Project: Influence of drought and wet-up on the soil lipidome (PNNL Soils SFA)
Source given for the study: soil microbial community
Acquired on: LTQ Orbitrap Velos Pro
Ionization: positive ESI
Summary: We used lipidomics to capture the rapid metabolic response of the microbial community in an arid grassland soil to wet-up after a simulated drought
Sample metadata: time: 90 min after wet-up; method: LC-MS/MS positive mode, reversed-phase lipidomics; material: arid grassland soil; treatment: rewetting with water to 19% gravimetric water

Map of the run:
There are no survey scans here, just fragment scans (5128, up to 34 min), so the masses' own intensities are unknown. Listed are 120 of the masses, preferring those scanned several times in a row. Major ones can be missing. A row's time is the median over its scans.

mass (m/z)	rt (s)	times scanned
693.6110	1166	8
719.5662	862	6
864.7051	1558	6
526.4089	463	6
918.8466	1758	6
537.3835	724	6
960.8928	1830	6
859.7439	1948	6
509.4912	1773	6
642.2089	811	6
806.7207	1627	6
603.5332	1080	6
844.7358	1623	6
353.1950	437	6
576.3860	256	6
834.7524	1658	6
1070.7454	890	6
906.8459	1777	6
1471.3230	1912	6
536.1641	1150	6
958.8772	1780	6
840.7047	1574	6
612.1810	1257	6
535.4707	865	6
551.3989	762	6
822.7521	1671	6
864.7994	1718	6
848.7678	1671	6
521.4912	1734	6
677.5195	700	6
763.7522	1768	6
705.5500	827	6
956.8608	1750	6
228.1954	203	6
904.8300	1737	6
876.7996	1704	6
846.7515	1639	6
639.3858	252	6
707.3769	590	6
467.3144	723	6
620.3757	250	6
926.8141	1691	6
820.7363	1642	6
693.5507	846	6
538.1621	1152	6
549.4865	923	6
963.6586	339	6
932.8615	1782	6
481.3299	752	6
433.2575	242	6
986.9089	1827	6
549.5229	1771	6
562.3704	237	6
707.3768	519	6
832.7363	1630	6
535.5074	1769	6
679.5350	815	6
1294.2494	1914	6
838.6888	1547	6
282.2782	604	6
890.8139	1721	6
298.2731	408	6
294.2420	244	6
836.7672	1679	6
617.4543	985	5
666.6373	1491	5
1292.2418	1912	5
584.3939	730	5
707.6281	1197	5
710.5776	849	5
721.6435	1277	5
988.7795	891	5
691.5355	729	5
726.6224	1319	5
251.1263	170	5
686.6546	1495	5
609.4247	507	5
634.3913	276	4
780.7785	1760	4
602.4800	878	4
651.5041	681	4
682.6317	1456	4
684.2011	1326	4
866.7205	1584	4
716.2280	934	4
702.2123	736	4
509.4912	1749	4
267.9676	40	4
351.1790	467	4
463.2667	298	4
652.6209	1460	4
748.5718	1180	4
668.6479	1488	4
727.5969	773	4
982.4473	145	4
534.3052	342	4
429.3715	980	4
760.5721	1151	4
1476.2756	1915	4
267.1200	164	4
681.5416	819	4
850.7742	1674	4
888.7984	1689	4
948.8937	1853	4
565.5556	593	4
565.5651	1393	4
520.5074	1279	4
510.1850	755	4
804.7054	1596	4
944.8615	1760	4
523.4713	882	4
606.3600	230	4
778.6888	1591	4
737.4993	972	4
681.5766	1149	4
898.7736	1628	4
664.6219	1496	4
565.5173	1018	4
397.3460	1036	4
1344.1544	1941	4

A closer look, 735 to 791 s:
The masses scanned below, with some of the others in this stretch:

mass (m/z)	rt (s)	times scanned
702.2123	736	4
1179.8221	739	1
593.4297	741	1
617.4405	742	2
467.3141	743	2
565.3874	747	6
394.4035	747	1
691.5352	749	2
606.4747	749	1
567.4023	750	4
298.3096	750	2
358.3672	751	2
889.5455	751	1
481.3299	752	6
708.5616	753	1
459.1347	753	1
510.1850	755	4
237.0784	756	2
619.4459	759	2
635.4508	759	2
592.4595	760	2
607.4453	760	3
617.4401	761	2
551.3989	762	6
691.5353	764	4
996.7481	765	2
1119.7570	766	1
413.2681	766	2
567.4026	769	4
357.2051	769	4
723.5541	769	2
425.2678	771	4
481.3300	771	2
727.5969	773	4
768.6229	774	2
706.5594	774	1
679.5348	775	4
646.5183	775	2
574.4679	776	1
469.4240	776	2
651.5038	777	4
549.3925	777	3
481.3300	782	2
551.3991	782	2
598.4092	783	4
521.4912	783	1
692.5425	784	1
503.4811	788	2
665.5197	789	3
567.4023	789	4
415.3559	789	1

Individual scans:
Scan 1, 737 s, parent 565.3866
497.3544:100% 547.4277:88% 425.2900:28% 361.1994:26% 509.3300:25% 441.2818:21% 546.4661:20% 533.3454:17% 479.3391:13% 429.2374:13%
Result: The ion is C36H53O5+. This scan alone may not settle the call. Much of the strong signal is not assigned to this ion.

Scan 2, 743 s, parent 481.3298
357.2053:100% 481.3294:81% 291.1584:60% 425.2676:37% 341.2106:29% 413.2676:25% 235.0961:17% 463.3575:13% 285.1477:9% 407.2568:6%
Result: Best ion formula, uncertain: C31H45O4+.
Assigned peaks:
- 481.3294 C31H45O4+ (precursor)
- 425.2676 C27H37O4+ (C4H8 lost)
- 413.2676 C26H37O4+ (C5H8 lost)
- 407.2568 C27H35O3+ (C4H10O lost)
- 357.2053 C22H29O4+ (C9H16 lost)
- 341.2106 C22H29O3+ (C9H16O lost)
- 291.1584 C17H23O4+ (C14H22 lost)
- 285.1477 C18H21O3+ (C13H24O lost)
- 235.0961 C13H15O4+

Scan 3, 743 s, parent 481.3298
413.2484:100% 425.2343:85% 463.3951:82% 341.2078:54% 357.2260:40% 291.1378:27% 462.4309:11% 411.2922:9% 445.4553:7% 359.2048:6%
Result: Best ion formula, uncertain: C31H45O4+. This scan alone may not settle the call. Much of the strong signal is not assigned to this ion.

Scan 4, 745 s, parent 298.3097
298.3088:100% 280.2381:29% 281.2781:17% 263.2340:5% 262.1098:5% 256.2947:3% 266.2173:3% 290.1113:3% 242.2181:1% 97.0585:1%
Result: Best ion formula, uncertain: C19H40NO+.

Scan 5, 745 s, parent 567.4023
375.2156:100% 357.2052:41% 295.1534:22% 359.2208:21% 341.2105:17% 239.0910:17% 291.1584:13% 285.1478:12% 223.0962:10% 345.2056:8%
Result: C36H55O5+; most likely C36H54O5 as [M+H]+. No structure assigned.
Assigned peaks:
- 375.2156 C22H31O5+ (C14H24 lost)
- 359.2208 C22H31O4+
- 357.2052 C22H29O4+
- 345.2056 C21H29O4+
- 341.2105 C22H29O3+
- 295.1534 C16H23O5+
- 291.1584 C17H23O4+
- 285.1478 C18H21O3+
- 239.0910 C12H15O5+
- 223.0962 C12H15O4+
Candidates for C36H54O5 [M+H]+, with the chance of each:
- 0.06 CCC(C)C(=O)C12C(=O)C3(CC=C(C)CCC=C(C)C)CC(CC(C(C)(C)O)C(CC=C(C)C)(C3=O)C1=O)C2(C)C
- 0.04 CCC(C)C(=O)C1C(=O)C2(CC=C(C)C)OC(=O)C(CC=C(C)CCC=C(C)C)(CC(CC=C(C)C)C1(C)C)C2=O
- 0.90 something else

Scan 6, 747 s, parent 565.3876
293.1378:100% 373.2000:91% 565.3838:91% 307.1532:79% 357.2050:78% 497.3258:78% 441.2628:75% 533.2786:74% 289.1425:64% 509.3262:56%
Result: C36H53O5+; most likely C36H52O5 as [M+H]+. No structure assigned. Class: Prenol lipids.
Assigned peaks:
- 565.3838 C36H53O5+ (precursor)
- 509.3262 C32H45O5+ (C4H8 lost)
- 497.3258 C31H45O5+ (C5H8 lost)
- 441.2628 C27H37O5+ (C9H16 lost)
- 373.2000 C22H29O5+ (C14H24 lost)
- 357.2050 C22H29O4+
- 307.1532 C17H23O5+
- 293.1378 C16H21O5+
- 289.1425 C17H21O4+
Candidates for C36H52O5 [M+H]+, with the chance of each:
- 0.10 CCC(C)C(=O)C12C(=O)C3=C(OC(C)(C)C4OC34)C(CC=C(C)C)(CC(CC=C(C)C)C1(C)CCC=C(C)C)C2=O (in silico)
- 0.04 CCC(C)C(=O)C12C(=O)C3(CC=C(C)CCC=C(C)C)CC(C(C4OC4(C)C)C(CC=C(C)C)(C3=O)C1=O)C2(C)C
- 0.86 something else

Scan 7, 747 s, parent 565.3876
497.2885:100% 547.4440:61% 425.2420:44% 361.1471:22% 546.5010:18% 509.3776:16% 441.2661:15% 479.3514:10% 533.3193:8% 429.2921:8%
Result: Best ion formula, uncertain: C36H53O5+. This scan alone may not settle the call. Much of the strong signal is not assigned to this ion.

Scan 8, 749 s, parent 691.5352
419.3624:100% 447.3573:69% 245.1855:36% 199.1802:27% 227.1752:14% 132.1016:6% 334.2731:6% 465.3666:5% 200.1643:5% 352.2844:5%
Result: Best ion formula, uncertain: C39H71N4O6+.
Assigned peaks:
- 465.3666 C27H49N2O4+
- 447.3573 C27H47N2O3+
- 419.3624 C26H47N2O2+
- 352.2844 C21H38NO3+
- 334.2731 C21H36NO2+
- 245.1855 C12H25N2O3+
- 227.1752 C12H23N2O2+
- 200.1643 C11H22NO2+
- 199.1802 C11H23N2O+
- 132.1016 C6H14NO2+

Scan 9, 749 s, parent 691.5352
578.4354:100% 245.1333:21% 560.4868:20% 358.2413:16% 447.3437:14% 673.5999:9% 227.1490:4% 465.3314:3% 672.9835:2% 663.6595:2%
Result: Likely inorganic or metal-containing ion. This scan alone may not settle the call.

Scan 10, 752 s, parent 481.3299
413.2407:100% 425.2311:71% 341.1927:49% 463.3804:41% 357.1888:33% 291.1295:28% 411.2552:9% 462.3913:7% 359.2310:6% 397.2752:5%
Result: Best ion formula, uncertain: C31H45O4+. This scan alone may not settle the call. Much of the strong signal is not assigned to this ion.

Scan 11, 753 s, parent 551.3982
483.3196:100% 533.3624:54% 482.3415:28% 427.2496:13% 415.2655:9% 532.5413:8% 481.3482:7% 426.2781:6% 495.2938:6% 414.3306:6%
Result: Best ion formula, uncertain: C36H53O4+. The selected precursor is its M+2 isotope peak.

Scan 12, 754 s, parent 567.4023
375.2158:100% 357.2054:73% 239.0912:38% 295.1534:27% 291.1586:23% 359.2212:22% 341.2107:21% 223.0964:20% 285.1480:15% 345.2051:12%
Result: C36H55O5+; most likely C36H54O5 as [M+H]+. No structure assigned. Class: Prenol lipids.
Assigned peaks:
- 375.2158 C22H31O5+ (C14H24 lost)
- 359.2212 C22H31O4+
- 357.2054 C22H29O4+
- 345.2051 C21H29O4+
- 341.2107 C22H29O3+
- 295.1534 C16H23O5+
- 291.1586 C17H23O4+
- 285.1480 C18H21O3+
- 239.0912 C12H15O5+
- 223.0964 C12H15O4+
Candidates for C36H54O5 [M+H]+, with the chance of each:
- 0.06 CCC(C)C(=O)C12C(=O)C3(CC=C(C)CCC=C(C)C)CC(CC(C(C)(C)O)C(CC=C(C)C)(C3=O)C1=O)C2(C)C
- 0.04 CCC(C)C(=O)C1C(=O)C2(CC=C(C)C)OC(=O)C(CC=C(C)CCC=C(C)C)(CC(CC=C(C)C)C1(C)C)C2=O
- 0.90 something else

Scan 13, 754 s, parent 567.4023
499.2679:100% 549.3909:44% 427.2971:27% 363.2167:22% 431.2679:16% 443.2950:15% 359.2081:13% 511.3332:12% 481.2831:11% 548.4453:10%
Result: Best ion formula, uncertain: C36H55O5+. Much of the strong signal is not assigned to this ion.

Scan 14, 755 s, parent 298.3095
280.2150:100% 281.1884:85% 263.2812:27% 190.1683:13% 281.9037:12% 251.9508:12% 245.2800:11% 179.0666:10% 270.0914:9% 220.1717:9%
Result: Best ion formula, uncertain: C19H40NO+. Much of the strong signal is not assigned to this ion.

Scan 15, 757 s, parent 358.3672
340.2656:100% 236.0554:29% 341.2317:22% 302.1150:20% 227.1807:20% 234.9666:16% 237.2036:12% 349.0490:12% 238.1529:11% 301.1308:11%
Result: Best ion formula, uncertain: C22H48NO2+.

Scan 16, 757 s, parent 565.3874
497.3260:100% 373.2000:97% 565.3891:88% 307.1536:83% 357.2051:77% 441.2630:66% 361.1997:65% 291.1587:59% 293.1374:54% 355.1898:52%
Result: C36H53O5+; most likely C36H52O5 as [M+H]+. No structure assigned. Class: Prenol lipids.
Assigned peaks:
- 565.3891 C36H53O5+ (precursor)
- 497.3260 C31H45O5+ (C5H8 lost)
- 441.2630 C27H37O5+ (C9H16 lost)
- 373.2000 C22H29O5+ (C14H24 lost)
- 361.1997 C21H29O5+
- 357.2051 C22H29O4+
- 355.1898 C22H27O4+
- 307.1536 C17H23O5+
- 293.1374 C16H21O5+
- 291.1587 C17H23O4+

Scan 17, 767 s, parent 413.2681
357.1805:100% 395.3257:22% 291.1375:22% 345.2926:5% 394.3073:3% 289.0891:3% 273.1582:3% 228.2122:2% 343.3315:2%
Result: Best ion formula, uncertain: C26H37O4+. This scan alone may not settle the call. Much of the strong signal is not assigned to this ion.

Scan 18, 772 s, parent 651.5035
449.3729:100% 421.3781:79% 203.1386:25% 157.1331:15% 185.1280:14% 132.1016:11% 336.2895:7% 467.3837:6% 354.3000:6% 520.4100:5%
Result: Fragments with one fitting formula: 157.1331 C8H17N2O+, 132.1016 C6H14NO2+.

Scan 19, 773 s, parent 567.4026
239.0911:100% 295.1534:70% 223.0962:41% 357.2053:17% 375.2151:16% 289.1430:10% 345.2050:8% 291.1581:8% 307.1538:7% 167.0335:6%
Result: Tentatively Furoadhyperforin B, CCC(C)C(=O)C12C(=O)C3=C(OC(C(C)(C)O)C3)C(CC=C(C)C)(CC(CC=C(C)C)C1(C)CCC=C(C)C)C2=O or a related isomer (C36H54O5, [M+H]+).
Assigned peaks:
- 375.2151 C22H31O5+ (C14H24 lost)
- 357.2053 C22H29O4+
- 345.2050 C21H29O4+
- 307.1538 C17H23O5+
- 295.1534 C16H23O5+
- 291.1581 C17H23O4+
- 289.1430 C17H21O4+
- 239.0911 C12H15O5+
- 223.0962 C12H15O4+
- 167.0335 C8H7O4+

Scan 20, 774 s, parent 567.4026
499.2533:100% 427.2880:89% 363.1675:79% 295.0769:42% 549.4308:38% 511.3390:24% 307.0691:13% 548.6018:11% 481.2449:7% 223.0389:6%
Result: Best ion formula, uncertain: C36H55O5+. Much of the strong signal is not assigned to this ion.

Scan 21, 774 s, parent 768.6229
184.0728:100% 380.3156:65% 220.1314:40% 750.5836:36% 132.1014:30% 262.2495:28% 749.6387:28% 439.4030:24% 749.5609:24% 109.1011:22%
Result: A weak lead: PE O-40:2, C45H88NO7P, [M+H-H2O]+.
Assigned peaks:
- 380.3156 C23H42NO3+
- 220.1314 C13H18NO2+
- 184.0728 C5H15NO4P+
- 132.1014 C6H14NO2+
- 109.1011 C8H13+

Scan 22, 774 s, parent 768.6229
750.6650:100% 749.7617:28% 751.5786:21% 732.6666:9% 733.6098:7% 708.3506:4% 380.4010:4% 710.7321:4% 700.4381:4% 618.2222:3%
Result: Best ion formula, uncertain: C45H87NO6P+. This scan alone may not settle the call. Much of the strong signal is not assigned to this ion.

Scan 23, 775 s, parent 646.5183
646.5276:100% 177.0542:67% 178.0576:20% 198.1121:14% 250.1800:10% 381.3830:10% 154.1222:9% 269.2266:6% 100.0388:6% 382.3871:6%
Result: Fragments with one fitting formula: 154.1222 C9H16NO+, 100.0388 C4H6NO2+.

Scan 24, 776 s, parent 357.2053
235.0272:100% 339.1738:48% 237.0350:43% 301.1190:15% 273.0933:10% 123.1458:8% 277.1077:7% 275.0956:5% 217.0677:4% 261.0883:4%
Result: The ion is C22H29O4+. This scan alone may not settle the call. Much of the strong signal is not assigned to this ion.

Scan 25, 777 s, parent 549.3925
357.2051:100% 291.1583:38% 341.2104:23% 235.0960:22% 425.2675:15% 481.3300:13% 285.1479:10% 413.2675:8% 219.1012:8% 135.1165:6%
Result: Best ion formula, uncertain: C36H53O4+. Class: Prenol lipids.
Assigned peaks:
- 481.3300 C31H45O4+ (C5H8 lost)
- 425.2675 C27H37O4+ (C9H16 lost)
- 413.2675 C26H37O4+ (C10H16 lost)
- 357.2051 C22H29O4+ (C14H24 lost)
- 341.2104 C22H29O3+
- 291.1583 C17H23O4+
- 285.1479 C18H21O3+
- 235.0960 C13H15O4+
- 219.1012 C13H15O3+
- 135.1165 C10H15+

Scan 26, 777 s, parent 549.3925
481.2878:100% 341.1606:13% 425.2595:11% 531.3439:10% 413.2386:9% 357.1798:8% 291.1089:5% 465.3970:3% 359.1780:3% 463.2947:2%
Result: Best ion formula, uncertain: C36H53O4+. This scan alone may not settle the call. Much of the strong signal is not assigned to this ion.

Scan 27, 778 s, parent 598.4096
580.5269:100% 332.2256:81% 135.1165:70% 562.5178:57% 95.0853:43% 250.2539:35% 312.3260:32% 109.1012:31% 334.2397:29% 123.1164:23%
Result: Fragments with one fitting formula: 135.1165 C10H15+, 123.1164 C9H15+, 109.1012 C8H13+, 95.0853 C7H11+.

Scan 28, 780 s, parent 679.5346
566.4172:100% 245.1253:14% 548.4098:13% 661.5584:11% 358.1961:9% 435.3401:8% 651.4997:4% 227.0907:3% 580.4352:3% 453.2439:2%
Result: Candidate ion formulas, none certain: C36H76N2O7P+, score 0.11.

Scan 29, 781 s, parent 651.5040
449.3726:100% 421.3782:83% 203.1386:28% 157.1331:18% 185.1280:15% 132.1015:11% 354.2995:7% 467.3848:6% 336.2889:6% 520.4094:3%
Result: Fragments with one fitting formula: 157.1331 C8H17N2O+, 132.1015 C6H14NO2+.

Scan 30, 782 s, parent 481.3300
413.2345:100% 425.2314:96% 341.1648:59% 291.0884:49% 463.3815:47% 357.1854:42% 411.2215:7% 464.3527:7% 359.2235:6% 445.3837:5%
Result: Best ion formula, uncertain: C31H45O4+. This scan alone may not settle the call. Much of the strong signal is not assigned to this ion.

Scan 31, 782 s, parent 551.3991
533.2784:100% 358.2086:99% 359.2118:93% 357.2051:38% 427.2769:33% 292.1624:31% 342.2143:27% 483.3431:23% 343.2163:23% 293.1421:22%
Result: Best ion formula, uncertain: C36H53O4+. The selected precursor is its M+2 isotope peak.

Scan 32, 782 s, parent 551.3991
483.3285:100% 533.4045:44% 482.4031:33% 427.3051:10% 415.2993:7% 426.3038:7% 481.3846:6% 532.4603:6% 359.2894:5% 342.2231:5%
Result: Best ion formula, uncertain: C36H53O4+. The selected precursor is its M+2 isotope peak.

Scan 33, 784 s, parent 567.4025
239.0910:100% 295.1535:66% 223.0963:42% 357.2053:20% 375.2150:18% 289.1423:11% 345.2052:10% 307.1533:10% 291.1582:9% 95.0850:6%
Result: Tentatively Furoadhyperforin B, CCC(C)C(=O)C12C(=O)C3=C(OC(C(C)(C)O)C3)C(CC=C(C)C)(CC(CC=C(C)C)C1(C)CCC=C(C)C)C2=O or a related isomer (C36H54O5, [M+H]+). Class: Prenol lipids.
Assigned peaks:
- 375.2150 C22H31O5+ (C14H24 lost)
- 357.2053 C22H29O4+
- 345.2052 C21H29O4+
- 307.1533 C17H23O5+
- 295.1535 C16H23O5+
- 291.1582 C17H23O4+
- 289.1423 C17H21O4+
- 239.0910 C12H15O5+
- 223.0963 C12H15O4+
- 95.0850 C7H11+

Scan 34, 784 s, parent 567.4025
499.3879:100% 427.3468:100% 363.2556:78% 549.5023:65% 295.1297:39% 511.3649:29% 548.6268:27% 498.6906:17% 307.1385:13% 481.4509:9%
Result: The ion is C36H55O5+. This scan alone may not settle the call. Much of the strong signal is not assigned to this ion.

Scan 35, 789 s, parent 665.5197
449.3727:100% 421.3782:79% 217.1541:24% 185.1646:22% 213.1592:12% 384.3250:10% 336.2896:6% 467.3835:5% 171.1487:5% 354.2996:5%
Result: Best ion formula, uncertain: C37H69N4O6+.
Assigned peaks:
- 467.3835 C27H51N2O4+ (C10H18N2O2 lost)
- 449.3727 C27H49N2O3+
- 421.3782 C26H49N2O2+
- 384.3250 C26H42NO+
- 354.2996 C21H40NO3+
- 336.2896 C21H38NO2+
- 217.1541 C10H21N2O3+
- 213.1592 C11H21N2O2+
- 185.1646 C10H21N2O+
- 171.1487 C9H19N2O+

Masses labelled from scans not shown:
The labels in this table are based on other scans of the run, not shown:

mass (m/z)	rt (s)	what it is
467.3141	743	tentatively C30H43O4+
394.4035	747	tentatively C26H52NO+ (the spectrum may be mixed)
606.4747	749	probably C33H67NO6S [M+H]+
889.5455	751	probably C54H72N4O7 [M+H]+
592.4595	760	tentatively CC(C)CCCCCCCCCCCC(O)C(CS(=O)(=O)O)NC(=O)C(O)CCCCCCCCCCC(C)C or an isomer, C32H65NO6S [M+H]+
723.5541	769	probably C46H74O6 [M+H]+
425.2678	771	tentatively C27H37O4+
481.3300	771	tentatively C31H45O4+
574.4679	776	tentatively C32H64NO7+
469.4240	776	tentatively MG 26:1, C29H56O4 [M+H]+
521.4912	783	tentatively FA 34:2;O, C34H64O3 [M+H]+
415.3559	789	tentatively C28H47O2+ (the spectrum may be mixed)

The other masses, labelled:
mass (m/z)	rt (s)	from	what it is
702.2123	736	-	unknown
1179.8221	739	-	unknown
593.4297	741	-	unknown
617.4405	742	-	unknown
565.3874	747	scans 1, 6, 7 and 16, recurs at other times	probably C36H52O5 [M+H]+ (perhaps background, or a peak's tail)
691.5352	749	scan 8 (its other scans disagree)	tentatively C39H71N4O6+
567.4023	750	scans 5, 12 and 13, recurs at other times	probably C36H54O5 [M+H]+ (perhaps background, or a peak's tail)
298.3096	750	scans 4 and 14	tentatively C19H40NO+
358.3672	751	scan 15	tentatively C22H48NO2+
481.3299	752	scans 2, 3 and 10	tentatively C31H45O4+
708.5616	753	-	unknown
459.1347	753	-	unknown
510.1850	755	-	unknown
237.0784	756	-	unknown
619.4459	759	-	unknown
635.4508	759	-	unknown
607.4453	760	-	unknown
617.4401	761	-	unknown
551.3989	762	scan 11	perhaps an isotope peak of C36H53O4+
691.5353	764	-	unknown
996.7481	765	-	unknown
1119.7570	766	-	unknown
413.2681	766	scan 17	tentatively C26H37O4+ (the spectrum may be mixed)
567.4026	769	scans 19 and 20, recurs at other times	tentatively Furoadhyperforin B or an isomer, C36H54O5 [M+H]+ (perhaps background, or a peak's tail)
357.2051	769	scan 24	probably C22H29O4+ (the spectrum may be mixed)
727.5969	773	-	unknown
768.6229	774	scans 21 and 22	tentatively PE O-40:2, C45H88NO7P [M+H-H2O]+
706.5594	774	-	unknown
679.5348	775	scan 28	unknown
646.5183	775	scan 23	unknown
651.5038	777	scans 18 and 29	unknown
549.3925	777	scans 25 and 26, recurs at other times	tentatively C36H53O4+ (perhaps background, or a peak's tail)
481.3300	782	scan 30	tentatively C31H45O4+ (the spectrum may be mixed)
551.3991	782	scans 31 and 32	perhaps an isotope peak of C36H53O4+
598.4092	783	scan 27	unknown
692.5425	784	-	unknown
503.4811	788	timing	probably [M+H-H2O]+ of the molecule that gives 521.4912 (tentatively FA 34:2;O)
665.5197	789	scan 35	tentatively C37H69N4O6+
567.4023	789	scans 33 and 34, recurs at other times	tentatively Furoadhyperforin B or an isomer, C36H54O5 [M+H]+ (perhaps background, or a peak's tail)

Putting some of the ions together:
- At 783 s, 2 masses probably come from one molecule, tentatively FA 34:2;O (C34H64O3): 521.4912 [M+H]+ and 503.4811 [M+H-H2O]+.